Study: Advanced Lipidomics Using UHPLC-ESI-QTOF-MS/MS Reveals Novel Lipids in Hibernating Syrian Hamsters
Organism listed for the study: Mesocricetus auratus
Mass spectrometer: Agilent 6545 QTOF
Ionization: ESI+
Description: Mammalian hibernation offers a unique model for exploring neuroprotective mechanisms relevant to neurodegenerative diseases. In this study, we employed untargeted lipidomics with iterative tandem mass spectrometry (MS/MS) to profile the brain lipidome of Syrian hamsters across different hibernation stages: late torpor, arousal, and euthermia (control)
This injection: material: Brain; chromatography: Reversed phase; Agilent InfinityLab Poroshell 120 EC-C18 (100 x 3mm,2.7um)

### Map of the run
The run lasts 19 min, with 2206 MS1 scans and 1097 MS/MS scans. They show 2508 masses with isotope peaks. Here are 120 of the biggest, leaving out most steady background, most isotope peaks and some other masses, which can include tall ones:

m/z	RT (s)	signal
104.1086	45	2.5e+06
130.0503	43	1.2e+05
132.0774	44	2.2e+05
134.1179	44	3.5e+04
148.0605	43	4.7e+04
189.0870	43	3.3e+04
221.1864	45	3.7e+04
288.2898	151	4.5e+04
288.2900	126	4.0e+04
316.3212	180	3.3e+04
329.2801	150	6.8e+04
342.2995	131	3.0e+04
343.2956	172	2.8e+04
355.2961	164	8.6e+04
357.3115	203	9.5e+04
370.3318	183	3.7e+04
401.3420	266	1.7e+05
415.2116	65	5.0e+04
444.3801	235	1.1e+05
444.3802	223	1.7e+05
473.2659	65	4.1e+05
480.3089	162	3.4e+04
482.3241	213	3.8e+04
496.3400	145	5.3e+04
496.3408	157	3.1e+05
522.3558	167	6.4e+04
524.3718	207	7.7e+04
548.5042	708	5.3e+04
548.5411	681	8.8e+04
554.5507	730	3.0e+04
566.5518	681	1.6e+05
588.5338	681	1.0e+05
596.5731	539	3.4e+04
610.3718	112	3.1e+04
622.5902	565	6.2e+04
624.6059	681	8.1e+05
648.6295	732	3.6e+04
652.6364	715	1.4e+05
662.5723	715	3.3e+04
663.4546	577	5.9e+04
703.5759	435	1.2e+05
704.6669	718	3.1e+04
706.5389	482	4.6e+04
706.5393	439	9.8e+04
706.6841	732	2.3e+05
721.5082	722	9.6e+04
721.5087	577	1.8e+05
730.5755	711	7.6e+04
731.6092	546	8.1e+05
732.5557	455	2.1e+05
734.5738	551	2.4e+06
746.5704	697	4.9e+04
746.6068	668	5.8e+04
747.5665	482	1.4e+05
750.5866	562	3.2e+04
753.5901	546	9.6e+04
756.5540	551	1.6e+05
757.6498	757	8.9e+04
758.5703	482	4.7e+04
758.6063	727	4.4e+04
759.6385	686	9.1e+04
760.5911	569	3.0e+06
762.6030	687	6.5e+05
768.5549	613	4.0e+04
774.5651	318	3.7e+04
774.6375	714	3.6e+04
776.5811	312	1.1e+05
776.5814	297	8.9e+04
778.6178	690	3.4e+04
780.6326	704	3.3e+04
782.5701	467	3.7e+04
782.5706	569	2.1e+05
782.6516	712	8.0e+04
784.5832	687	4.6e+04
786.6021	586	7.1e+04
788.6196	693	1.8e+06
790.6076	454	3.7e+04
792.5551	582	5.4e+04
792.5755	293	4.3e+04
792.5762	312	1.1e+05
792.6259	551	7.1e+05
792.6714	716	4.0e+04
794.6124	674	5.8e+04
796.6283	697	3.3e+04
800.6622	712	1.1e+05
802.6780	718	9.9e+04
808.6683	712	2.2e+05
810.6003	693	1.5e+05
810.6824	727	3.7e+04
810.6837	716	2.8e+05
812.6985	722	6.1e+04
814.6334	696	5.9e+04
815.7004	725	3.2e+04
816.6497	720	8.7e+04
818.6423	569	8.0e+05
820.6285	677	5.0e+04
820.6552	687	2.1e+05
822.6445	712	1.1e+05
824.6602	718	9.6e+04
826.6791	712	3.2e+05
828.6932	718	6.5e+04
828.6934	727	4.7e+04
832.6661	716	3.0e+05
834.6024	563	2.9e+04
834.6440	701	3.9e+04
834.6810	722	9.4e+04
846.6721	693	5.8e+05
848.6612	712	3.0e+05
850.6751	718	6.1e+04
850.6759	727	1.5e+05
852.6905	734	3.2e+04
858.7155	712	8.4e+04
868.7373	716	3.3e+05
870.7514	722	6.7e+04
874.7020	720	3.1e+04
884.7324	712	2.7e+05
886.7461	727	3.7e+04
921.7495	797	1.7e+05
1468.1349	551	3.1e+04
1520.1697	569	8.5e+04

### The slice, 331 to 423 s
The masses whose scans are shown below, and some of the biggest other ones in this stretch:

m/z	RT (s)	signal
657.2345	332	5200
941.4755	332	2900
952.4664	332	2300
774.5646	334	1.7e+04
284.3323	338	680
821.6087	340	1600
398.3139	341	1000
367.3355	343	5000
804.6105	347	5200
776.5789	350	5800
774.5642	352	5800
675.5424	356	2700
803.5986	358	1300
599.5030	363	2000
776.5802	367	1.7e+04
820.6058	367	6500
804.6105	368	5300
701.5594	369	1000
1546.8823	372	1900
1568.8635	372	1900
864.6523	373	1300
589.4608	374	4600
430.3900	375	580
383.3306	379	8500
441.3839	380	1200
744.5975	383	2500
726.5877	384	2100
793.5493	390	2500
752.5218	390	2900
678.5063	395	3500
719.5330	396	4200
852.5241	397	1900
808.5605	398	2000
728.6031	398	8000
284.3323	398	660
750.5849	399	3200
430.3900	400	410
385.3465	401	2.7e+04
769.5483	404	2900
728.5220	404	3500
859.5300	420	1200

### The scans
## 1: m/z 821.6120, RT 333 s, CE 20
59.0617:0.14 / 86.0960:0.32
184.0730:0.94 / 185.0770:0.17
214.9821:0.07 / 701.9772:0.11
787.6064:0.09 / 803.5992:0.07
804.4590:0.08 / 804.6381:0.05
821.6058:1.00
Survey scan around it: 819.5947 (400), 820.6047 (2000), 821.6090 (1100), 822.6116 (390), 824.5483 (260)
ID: By mass alone: 86.0960 C5H12N+, 59.0617 C2H7N2+. No formula scored well. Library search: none.

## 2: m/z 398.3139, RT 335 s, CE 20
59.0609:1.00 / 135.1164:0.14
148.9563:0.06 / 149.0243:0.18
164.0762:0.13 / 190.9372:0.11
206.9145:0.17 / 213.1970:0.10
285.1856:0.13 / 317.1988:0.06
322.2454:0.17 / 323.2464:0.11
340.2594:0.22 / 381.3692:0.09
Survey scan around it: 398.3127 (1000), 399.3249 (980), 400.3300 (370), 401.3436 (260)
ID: By mass alone: 59.0609 C2H7N2+. Ranked ion formulas (unconfirmed): C20H40N5O3+ 0.10. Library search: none.

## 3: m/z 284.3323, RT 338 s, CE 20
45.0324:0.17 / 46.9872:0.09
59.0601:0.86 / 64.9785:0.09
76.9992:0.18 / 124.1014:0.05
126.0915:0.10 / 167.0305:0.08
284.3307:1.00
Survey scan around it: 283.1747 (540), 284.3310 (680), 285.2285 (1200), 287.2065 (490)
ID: By mass alone: 59.0601 C2H7N2+, 45.0324 C2H5O+. No formula scored well. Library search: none.

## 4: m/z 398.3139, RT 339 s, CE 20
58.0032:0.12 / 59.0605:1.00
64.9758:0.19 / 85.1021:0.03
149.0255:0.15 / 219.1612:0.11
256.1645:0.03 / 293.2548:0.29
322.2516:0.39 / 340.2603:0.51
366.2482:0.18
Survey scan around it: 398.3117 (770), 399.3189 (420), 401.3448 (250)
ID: By mass alone: 59.0605 C2H7N2+. No formula scored well. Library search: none.

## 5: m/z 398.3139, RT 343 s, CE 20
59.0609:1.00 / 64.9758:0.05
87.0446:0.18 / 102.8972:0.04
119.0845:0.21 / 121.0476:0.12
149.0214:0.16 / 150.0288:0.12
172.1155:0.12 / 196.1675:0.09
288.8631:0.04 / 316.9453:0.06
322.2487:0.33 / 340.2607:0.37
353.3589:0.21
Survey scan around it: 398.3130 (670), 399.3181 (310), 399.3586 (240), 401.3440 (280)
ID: By mass alone: 87.0446 C4H7O2+, 59.0609 C2H7N2+. Ranked ion formulas (unconfirmed): C20H40N5O3+ 0.27. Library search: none.

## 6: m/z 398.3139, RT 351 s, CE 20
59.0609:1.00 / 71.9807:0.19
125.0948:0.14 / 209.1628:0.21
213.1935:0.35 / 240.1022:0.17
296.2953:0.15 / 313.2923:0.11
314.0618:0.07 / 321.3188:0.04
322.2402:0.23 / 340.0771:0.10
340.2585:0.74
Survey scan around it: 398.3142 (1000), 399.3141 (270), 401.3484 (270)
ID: By mass alone: 59.0609 C2H7N2+. Ranked ion formulas (unconfirmed): C20H40N5O3+ 0.28. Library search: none.

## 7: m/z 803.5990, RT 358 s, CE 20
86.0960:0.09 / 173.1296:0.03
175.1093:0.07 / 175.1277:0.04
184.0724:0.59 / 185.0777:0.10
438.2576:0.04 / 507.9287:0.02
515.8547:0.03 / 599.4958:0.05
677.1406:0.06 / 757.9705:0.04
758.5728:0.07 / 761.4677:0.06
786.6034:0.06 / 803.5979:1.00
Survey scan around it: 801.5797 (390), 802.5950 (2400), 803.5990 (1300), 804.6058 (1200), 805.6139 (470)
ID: Precursor loses CH3NO to 758.5728. By mass alone: 86.0960 C5H12N+. No formula scored well. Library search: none.

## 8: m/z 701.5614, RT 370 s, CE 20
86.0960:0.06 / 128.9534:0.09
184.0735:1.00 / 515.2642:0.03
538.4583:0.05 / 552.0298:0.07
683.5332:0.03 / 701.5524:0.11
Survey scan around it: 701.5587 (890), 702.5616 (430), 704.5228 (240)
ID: sphingomyelin; SM 34:2;O2; C39H77N2O6P; [M+H]+. Only the total of carbons and double bonds is known.
Fragment ions: 86.0960 = C5H12N+ | 701.5524 = C39H78N2O6P+ precursor

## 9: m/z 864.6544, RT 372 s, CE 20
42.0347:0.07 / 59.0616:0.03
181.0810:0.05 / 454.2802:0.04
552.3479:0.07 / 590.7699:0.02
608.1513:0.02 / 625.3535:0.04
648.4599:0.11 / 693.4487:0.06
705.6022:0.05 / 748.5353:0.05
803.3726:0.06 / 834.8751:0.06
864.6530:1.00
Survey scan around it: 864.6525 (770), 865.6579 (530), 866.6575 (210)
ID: By mass alone: 59.0616 C2H7N2+, 42.0347 C2H4N+. No formula scored well. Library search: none.

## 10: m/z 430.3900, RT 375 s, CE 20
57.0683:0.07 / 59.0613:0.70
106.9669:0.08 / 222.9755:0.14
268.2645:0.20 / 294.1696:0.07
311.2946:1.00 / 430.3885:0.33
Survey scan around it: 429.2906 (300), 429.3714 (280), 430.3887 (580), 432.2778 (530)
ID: By mass alone: 59.0613 C2H7N2+, 57.0683 C4H9+. No formula scored well. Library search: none.

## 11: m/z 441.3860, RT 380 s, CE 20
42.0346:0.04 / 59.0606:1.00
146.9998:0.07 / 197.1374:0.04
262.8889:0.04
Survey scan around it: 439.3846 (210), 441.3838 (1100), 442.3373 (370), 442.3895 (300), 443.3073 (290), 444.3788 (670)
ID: Ranked ion formulas (unconfirmed): C26H53N2OS+ 0.76; C29H49N2O+ 0.24. The first would be C26H52N2OS as [M+H]+. Assuming C26H53N2OS+: peaks explained: 197.1374 C12H21S+, 59.0606 C2H7N2+, 42.0346 C2H4N+. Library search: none.

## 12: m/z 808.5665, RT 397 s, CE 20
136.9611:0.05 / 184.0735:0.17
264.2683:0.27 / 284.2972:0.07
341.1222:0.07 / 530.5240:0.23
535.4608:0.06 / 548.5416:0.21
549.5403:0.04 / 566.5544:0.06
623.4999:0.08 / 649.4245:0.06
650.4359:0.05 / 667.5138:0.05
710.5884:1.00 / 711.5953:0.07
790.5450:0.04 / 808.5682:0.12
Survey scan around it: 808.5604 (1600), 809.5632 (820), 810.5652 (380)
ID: Likely formula C42H81NO11S ([M+H]+, ion C42H82NO11S+). Likely class: Sphingolipids.
Fragment ions: 264.2683 = C18H34N+ | 284.2972 = C18H38NO+ | 530.5240 = C36H68NO+ | 535.4608 = C30H63O7+ | 548.5416 = C36H70NO2+ | 566.5544 = C36H72NO3+ | 650.4359 = C33H64NO9S+ (C9H18O2 lost) | 710.5884 = C42H80NO7+ (H2O4S lost) | 790.5450 = C42H80NO10S+ (H2O lost) | 808.5682 = C42H82NO11S+ precursor
Chance of each structure for C42H81NO11S [M+H]+: CCCCCCCCCCCCCC=CC(O)C(COC1OC(CO)C(OS(=O)(=O)O)C(O)C1O)NC(=O)CCCCCCCCCCCCCCCCC: 23% | CCCCCC=CC(O)C(COC1OC(CO)C(O)C(OSOOO)C1O)NC(=O)CCCCCCCCCCCCCCCCCCCCCCCCC: 4% | something else: 73%

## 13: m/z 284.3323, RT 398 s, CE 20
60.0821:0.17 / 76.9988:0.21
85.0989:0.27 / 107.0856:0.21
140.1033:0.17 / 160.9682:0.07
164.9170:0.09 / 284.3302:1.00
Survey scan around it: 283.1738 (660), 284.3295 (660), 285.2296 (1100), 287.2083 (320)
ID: Ion formula probably C19H42N+.

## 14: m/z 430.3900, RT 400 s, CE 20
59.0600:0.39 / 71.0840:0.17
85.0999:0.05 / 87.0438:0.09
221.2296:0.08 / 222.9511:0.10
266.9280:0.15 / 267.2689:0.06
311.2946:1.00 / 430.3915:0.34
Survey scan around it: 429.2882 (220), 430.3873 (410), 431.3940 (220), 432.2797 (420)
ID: By mass alone: 87.0438 C4H7O2+, 71.0840 C5H11+, 59.0600 C2H7N2+. No formula scored well. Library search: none.

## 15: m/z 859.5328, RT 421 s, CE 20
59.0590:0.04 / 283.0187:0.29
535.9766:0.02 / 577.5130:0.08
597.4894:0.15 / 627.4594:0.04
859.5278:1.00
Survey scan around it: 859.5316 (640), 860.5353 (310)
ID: Ion formula probably C43H81NaO13P+.

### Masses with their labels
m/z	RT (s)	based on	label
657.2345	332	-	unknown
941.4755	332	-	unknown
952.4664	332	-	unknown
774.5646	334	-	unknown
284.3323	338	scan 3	unknown
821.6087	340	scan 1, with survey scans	probably an isotope peak of 820.6057
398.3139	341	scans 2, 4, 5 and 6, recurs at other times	unknown (perhaps background, or a peak's tail)
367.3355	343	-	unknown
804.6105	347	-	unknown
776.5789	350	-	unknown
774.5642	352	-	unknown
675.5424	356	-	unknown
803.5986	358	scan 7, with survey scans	probably an isotope peak of 802.5951
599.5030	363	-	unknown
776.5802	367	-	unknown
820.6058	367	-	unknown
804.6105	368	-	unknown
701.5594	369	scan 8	SM 34:2;O2, C39H77N2O6P [M+H]+
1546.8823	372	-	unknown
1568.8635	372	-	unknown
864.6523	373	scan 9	unknown
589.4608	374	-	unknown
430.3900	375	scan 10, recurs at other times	unknown (perhaps background, or a peak's tail)
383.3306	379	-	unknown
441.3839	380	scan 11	unknown
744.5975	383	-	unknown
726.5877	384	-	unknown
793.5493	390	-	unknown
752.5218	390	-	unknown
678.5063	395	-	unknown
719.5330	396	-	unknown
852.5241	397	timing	probably [M+2Na-H]+ of the molecule that gives 808.5605 (C42H81NO11S)
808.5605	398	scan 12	probably C42H81NO11S [M+H]+
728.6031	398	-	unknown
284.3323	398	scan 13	tentatively C19H42N+
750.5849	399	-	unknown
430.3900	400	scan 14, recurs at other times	unknown (perhaps background, or a peak's tail)
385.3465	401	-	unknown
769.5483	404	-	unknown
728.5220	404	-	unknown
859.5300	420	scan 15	tentatively C43H81NaO13P+

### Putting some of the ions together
- At 398 s, 2 masses probably come from one molecule, C42H81NO11S: 808.5605 [M+H]+ and 852.5241 [M+2Na-H]+.